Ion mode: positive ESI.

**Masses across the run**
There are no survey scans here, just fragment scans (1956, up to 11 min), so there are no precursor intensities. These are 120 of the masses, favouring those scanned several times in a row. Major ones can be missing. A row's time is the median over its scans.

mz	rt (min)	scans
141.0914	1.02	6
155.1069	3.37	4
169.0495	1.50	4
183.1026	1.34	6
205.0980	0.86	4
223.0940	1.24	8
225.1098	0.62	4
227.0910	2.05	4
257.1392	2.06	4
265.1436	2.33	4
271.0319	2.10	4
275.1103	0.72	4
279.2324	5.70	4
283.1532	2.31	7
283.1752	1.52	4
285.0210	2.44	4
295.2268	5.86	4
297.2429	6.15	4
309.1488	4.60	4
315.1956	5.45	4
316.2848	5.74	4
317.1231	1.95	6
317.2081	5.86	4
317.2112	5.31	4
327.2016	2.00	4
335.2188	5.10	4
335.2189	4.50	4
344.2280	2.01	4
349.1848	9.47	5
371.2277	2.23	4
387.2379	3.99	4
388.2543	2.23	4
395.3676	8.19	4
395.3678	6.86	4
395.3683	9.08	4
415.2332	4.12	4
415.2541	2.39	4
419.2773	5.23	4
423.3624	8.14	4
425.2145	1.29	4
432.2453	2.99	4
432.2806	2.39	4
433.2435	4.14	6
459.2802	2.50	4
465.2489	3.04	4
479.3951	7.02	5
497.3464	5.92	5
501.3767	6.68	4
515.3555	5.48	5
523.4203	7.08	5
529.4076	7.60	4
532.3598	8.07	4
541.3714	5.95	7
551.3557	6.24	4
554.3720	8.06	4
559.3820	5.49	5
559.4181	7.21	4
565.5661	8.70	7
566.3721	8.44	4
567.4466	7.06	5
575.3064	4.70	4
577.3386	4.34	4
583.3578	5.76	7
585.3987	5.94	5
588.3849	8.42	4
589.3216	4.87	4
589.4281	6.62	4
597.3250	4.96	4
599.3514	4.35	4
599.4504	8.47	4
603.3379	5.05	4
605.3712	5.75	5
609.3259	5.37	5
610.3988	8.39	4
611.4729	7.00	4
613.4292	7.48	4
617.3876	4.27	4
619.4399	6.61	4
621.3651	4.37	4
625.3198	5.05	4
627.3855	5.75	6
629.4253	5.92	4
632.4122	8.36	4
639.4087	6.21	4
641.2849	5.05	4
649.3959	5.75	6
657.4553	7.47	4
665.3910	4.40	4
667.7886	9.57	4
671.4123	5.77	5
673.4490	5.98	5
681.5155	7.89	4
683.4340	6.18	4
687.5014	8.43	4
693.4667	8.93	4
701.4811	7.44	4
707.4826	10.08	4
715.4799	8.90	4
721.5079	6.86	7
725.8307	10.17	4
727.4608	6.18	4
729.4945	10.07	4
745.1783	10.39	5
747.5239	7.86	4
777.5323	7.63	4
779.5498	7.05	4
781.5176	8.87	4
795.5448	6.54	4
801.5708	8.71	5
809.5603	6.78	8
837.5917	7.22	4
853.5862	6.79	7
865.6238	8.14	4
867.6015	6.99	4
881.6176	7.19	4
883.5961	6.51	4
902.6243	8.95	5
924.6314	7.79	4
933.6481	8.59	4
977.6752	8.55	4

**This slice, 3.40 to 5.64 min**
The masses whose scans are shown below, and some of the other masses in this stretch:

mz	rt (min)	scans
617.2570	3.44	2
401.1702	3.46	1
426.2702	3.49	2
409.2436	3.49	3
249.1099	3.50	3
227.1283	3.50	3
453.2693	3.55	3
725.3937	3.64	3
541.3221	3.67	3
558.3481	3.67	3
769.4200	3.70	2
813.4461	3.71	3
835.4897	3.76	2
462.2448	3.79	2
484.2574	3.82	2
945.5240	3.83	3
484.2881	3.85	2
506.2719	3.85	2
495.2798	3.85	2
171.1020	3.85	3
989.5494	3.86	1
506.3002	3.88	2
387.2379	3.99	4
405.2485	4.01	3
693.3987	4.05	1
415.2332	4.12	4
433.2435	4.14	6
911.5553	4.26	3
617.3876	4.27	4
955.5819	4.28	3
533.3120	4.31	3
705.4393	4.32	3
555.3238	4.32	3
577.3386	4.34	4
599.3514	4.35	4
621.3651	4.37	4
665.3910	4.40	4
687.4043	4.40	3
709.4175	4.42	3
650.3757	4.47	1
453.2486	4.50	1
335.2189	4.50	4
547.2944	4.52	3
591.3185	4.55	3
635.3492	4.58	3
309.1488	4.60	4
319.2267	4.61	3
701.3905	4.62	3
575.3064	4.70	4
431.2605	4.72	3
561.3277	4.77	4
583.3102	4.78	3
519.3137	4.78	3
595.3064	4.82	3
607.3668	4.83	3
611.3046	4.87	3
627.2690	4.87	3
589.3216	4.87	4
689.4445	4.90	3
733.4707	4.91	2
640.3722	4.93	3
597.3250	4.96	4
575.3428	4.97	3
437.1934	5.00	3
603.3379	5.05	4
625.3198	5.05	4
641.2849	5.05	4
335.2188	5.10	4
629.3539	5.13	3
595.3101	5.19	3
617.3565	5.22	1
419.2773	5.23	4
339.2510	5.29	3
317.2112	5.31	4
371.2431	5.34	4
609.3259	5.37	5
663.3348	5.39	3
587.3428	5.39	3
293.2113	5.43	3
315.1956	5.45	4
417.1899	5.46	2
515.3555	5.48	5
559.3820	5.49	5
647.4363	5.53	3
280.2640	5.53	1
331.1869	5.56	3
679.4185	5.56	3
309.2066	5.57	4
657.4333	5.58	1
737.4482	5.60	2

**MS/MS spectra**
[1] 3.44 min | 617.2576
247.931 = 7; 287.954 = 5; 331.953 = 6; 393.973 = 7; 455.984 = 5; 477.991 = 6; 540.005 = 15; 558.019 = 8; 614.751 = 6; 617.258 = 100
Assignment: Best ion formula, uncertain: C30H42NaO12+. A better scan would help confirm this.

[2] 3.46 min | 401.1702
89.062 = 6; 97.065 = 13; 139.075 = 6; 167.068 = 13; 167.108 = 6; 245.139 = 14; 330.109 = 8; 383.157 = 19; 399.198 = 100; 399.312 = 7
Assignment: Small ions: 139.075 C8H11O2+, 97.065 C6H9O+.

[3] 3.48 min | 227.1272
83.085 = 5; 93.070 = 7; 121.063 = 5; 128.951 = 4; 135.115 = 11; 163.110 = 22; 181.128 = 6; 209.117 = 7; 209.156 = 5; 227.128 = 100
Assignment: Best ion formula, uncertain: C12H19O4+.

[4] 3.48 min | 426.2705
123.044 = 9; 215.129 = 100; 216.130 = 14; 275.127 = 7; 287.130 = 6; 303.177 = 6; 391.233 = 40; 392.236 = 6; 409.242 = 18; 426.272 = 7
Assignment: Ion formula C19H40NO9+; adduct and structure open. A better scan would help confirm this.

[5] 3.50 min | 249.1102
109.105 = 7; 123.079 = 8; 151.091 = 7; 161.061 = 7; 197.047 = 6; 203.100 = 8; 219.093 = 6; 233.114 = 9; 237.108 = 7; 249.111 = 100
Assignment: Best ion formula, uncertain: C12H18NaO4+. A better scan would help confirm this.

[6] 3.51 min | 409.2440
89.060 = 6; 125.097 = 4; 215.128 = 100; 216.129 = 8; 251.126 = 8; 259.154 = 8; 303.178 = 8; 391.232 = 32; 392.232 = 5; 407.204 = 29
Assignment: Best ion formula, uncertain: C19H37O9+. A better scan would help confirm this. Confidence 0.71.
Structure candidates for C19H36O9 [M+H]+, most likely first: C#CCOCCOCCOCCOCCOCCOCCOCCOCCO: 0.27; CC(C)=CC(=O)OCCOCCOCCOCCOCCOCCOCCO: 0.04; none of these: 0.69
Annotated peaks: 391.232 = C19H35O8+ (H2O lost); 259.154 = C13H23O5+ (C6H14O4 lost); 215.128 = C11H19O4+ (C8H18O5 lost); 125.097 = C8H13O+; 89.060 = C4H9O2+

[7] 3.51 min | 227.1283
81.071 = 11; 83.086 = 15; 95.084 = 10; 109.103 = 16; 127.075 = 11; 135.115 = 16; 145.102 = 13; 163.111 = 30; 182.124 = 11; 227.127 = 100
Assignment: Best ion formula, uncertain: C12H19O4+.

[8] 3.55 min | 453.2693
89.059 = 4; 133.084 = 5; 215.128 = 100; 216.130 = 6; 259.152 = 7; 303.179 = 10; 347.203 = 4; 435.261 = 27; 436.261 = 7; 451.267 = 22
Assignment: Best ion formula, uncertain: C21H41O10+. A better scan would help confirm this.

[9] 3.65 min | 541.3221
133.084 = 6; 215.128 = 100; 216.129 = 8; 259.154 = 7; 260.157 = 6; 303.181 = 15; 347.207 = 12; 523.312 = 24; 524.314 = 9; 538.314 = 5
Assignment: Best ion formula, uncertain: C25H49O12+. A better scan would help confirm this. Confidence 0.69.
Structure candidates for C25H48O12 [M+H]+, most likely first: O=C(O)CCCCCCCC(=O)OCCOCCOCCOCCOCCOCCOCCOCCO (in silico): 0.11; none of these: 0.89
Annotated peaks: 523.312 = C25H47O11+ (H2O lost); 347.207 = C17H31O7+ (C8H18O5 lost); 259.154 = C13H23O5+; 215.128 = C11H19O4+

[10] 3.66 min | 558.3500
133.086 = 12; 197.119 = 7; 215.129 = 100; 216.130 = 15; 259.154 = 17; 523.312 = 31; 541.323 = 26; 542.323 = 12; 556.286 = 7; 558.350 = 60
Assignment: Mass differences fit NH3 to 541.323, H2O + NH3 to 523.312. Small ions: 133.086 C6H13O3+.

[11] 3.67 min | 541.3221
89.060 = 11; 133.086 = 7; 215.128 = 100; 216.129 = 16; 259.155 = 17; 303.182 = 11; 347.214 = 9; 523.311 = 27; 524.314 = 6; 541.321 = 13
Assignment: Best ion formula, uncertain: C25H49O12+. A better scan would help confirm this. Confidence 0.69.
Structure candidates for C25H48O12 [M+H]+, most likely first: O=C(O)CCCCCCCC(=O)OCCOCCOCCOCCOCCOCCOCCOCCO (in silico): 0.11; none of these: 0.89
Annotated peaks: 541.321 = C25H49O12+ precursor; 523.311 = C25H47O11+ (H2O lost); 215.128 = C11H19O4+; 133.086 = C6H13O3+; 89.060 = C4H9O2+

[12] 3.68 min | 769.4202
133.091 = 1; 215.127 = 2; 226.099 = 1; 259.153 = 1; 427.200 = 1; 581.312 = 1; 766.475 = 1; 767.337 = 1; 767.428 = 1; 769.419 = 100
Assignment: Best ion formula, uncertain: C34H66NaO17+. Another ion of the same compound would help confirm this.

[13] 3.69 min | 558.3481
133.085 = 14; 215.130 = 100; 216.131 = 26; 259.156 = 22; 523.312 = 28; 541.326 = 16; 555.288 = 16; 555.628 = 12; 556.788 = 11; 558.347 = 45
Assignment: Ion formula C25H52NO12+; adduct and structure open. A better scan would help confirm this. Confidence 0.97.
Annotated peaks: 558.347 = C25H52NO12+ precursor; 523.312 = C25H47O11+ (H2O + NH3 lost); 259.156 = C16H21NO2+•; 215.130 = C14H17NO+•; 133.085 = C6H13O3+

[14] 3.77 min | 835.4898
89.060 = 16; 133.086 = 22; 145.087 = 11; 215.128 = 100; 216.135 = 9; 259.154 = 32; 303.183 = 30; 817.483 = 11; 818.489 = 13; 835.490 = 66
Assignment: Small ions: 133.086 C6H13O3+, 89.060 C4H9O2+. Often a marker: 133.086 (polyethylene glycol unit), 89.060 (polyethylene glycol unit); isomers are possible.

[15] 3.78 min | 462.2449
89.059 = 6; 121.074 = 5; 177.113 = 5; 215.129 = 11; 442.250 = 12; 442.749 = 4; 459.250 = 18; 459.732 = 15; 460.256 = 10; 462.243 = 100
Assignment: Small ions: 89.059 C4H9O2+. Often a marker: 89.059 (polyethylene glycol unit); isomers are possible.

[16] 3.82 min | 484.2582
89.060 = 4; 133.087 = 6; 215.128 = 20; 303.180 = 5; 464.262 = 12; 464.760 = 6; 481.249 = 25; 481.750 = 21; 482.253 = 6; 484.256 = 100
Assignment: Small ions: 89.060 C4H9O2+. Often a marker: 89.060 (polyethylene glycol unit); isomers are possible.

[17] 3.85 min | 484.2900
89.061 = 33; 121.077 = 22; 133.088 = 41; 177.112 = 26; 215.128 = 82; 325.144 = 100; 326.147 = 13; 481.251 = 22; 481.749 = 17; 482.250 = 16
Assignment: Best ion formula, uncertain: C25H42NO8+. A better scan would help confirm this.

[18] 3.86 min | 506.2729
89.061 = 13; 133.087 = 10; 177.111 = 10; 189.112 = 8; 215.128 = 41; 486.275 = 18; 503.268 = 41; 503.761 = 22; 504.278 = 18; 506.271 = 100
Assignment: Best ion formula, uncertain: C25H41NNaO8+. Another ion of the same compound would help confirm this.

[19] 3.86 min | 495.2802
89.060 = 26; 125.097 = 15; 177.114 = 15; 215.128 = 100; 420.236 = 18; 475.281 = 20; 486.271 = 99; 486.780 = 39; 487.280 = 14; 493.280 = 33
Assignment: Best ion formula, uncertain: C23H43O11+. A better scan would help confirm this. Some main peaks are unassigned, so the spectrum may be mixed.

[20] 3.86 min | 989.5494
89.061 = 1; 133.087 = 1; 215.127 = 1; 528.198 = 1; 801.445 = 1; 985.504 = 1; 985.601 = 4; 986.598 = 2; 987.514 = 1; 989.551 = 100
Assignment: Best ion formula, uncertain: C46H85O22+. Another ion of the same compound would help confirm this.

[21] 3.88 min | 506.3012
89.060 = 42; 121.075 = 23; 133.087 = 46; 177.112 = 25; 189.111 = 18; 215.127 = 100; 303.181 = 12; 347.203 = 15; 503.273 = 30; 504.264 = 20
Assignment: Small ions: 121.075 C7H9N2+, 89.060 C4H9O2+. Often a marker: 89.060 (polyethylene glycol unit); isomers are possible.

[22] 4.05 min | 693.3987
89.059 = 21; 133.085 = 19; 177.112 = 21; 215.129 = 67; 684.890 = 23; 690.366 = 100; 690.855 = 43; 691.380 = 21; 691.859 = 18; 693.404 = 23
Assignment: Small ions: 89.059 C4H9O2+. Often a marker: 89.059 (polyethylene glycol unit); isomers are possible.

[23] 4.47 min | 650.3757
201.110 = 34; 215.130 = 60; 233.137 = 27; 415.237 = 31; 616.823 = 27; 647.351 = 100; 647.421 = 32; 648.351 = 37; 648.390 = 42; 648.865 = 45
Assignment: No confident match or formula.

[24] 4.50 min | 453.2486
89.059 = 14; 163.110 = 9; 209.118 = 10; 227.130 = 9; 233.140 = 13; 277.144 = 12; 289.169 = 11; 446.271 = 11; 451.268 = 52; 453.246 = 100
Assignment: Best ion formula, uncertain: C24H37O8+. Another ion of the same compound would help confirm this.

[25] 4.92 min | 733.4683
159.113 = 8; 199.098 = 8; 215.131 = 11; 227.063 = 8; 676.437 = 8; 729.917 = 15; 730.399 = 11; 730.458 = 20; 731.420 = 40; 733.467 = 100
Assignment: Small ions: 159.113 C7H15N2O2+.

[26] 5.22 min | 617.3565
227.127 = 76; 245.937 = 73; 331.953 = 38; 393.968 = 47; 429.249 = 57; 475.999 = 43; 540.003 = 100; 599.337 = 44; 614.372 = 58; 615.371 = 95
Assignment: Best ion formula, uncertain: C31H53O12+. A better scan would help confirm this. Some main peaks are unassigned, so the spectrum may be mixed.

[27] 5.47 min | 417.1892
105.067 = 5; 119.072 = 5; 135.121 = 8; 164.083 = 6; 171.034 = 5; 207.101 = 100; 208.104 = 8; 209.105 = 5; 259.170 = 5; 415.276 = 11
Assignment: Best ion formula, uncertain: C23H29O7+. A better scan would help confirm this. Confidence 0.72.
Annotated peaks: 259.170 = C17H23O2+ (C6H6O5 lost); 207.101 = C12H15O3+

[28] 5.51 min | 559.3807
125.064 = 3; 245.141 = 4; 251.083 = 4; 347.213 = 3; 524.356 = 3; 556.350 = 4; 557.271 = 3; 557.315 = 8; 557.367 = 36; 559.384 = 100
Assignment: Unknown.

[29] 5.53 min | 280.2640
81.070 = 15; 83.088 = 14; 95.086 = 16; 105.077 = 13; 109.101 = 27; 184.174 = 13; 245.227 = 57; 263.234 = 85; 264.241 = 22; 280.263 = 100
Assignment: Best ion formula, uncertain: C18H34NO+.

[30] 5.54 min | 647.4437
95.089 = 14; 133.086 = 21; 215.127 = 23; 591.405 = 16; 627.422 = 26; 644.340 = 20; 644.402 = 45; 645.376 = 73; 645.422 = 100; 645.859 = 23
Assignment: Small ions: 133.086 C6H13O3+. Often a marker: 133.086 (polyethylene glycol unit); isomers are possible.

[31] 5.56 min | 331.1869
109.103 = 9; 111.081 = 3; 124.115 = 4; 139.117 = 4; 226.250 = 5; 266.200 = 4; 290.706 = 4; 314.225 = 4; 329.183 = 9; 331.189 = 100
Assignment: Best ion formula, uncertain: C18H28NaO4+. A better scan would help confirm this.

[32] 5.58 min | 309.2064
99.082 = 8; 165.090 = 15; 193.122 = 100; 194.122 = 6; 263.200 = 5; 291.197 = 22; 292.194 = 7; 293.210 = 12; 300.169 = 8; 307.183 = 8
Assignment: Tentatively the lipid FA 18:4;O2 (C18H28O4, [M+H]+). A better scan would help confirm this. Confidence 0.54.
Annotated peaks: 263.200 = C17H27O2+ (CH2O2 lost); 193.122 = C12H17O2+ (C6H12O2 lost)

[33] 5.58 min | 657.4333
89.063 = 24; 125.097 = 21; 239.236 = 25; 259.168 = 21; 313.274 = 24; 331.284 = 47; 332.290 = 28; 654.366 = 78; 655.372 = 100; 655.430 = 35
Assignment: Best ion formula, uncertain: C39H61O8+. Another ion of the same compound would help confirm this. Some main peaks are unassigned, so the spectrum may be mixed.

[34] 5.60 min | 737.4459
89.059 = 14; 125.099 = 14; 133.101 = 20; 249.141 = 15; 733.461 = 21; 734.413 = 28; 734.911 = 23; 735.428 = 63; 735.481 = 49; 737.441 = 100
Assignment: Small ions: 133.101 C10H13+, 89.059 C4H9O2+. Often a marker: 89.059 (polyethylene glycol unit); isomers are possible.

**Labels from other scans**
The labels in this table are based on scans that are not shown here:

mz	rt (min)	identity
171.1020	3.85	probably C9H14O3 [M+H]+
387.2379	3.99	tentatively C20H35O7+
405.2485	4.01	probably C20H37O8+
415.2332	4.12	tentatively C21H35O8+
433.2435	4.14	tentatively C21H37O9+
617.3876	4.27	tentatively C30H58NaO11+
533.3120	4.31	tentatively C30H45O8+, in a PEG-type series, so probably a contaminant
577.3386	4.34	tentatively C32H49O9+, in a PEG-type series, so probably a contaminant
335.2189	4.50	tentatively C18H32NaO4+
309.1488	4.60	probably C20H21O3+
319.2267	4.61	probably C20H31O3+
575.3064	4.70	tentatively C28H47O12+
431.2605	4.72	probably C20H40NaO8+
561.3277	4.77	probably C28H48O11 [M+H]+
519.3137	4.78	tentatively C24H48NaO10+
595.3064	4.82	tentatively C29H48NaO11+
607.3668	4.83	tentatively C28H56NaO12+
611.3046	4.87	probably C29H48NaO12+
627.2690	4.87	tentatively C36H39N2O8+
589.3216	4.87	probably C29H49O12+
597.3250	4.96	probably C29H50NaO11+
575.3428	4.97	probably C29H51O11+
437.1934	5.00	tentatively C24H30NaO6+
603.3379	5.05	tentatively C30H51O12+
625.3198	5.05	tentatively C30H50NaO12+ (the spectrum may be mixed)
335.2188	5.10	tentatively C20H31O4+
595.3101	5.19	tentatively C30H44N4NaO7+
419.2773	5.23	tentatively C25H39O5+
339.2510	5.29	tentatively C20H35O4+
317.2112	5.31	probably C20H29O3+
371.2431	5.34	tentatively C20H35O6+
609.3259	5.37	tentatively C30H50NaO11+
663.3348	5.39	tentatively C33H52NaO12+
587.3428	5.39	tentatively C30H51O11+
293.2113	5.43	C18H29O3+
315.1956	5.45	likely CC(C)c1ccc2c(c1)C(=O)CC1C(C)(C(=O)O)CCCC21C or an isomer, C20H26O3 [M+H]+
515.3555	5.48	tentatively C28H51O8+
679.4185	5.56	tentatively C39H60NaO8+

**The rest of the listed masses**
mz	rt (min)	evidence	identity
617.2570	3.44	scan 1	tentatively C30H42NaO12+
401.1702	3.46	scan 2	unknown
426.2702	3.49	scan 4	probably C19H40NO9+
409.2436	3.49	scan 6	tentatively C19H37O9+, in a PEG-type series, so probably a contaminant
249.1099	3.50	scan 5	tentatively C12H18NaO4+
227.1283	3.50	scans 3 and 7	tentatively C12H19O4+
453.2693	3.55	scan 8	tentatively C21H41O10+, in a PEG-type series, so probably a contaminant
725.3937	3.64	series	probably an ethoxylated polymer, one of a series 44.026 Da apart in neutral mass
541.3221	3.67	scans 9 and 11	tentatively C25H49O12+, in a PEG-type series, so probably a contaminant
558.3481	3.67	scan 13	probably C25H52NO12+
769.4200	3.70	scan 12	tentatively C34H66NaO17+, in a PEG-type series, so probably a contaminant
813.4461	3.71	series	probably an ethoxylated polymer, one of a series 44.026 Da apart in neutral mass
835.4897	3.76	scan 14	unknown
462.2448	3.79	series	probably an ethoxylated polymer, one of a series 44.026 Da apart in neutral mass
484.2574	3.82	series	probably an ethoxylated polymer, one of a series 44.026 Da apart in neutral mass
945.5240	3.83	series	probably an ethoxylated polymer, one of a series 44.026 Da apart in neutral mass
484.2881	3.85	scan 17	tentatively C25H42NO8+, in a PEG-type series, so probably a contaminant
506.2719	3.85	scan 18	tentatively C25H41NNaO8+, in a PEG-type series, so probably a contaminant
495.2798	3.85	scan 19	tentatively C23H43O11+ (the spectrum may be mixed), in a PEG-type series, so probably a contaminant
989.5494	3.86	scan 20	tentatively C46H85O22+, in a PEG-type series, so probably a contaminant
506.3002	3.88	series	probably an ethoxylated polymer, one of a series 44.026 Da apart in neutral mass
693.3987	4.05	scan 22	unknown
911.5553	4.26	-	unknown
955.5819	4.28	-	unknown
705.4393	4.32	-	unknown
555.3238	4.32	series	probably an ethoxylated polymer, one of a series 44.026 Da apart in neutral mass
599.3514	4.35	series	probably an ethoxylated polymer, one of a series 44.026 Da apart in neutral mass
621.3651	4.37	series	probably an ethoxylated polymer, one of a series 44.026 Da apart in neutral mass
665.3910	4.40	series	probably an ethoxylated polymer, one of a series 44.026 Da apart in neutral mass
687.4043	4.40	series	probably an ethoxylated polymer, one of a series 44.026 Da apart in neutral mass
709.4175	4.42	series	probably an ethoxylated polymer, one of a series 44.026 Da apart in neutral mass
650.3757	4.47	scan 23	unknown
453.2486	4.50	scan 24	tentatively C24H37O8+
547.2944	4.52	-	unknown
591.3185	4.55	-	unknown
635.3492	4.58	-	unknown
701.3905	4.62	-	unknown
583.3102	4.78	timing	probably [M+Na]+ of the molecule that gives 561.3277 (C28H48O11)
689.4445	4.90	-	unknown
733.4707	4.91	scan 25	unknown
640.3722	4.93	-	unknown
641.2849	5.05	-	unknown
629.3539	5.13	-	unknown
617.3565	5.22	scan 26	tentatively C31H53O12+ (the spectrum may be mixed)
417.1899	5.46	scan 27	tentatively C23H29O7+
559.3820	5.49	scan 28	unknown
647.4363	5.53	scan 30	unknown
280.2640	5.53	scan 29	tentatively C18H34NO+
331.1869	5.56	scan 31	tentatively C18H28NaO4+
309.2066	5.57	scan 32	tentatively FA 18:4;O2, C18H28O4 [M+H]+
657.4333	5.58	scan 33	tentatively C39H61O8+ (the spectrum may be mixed)
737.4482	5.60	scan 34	unknown

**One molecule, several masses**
- At 4.77 min, 2 masses probably come from one molecule, C28H48O11: 561.3277 [M+H]+ and 583.3102 [M+Na]+.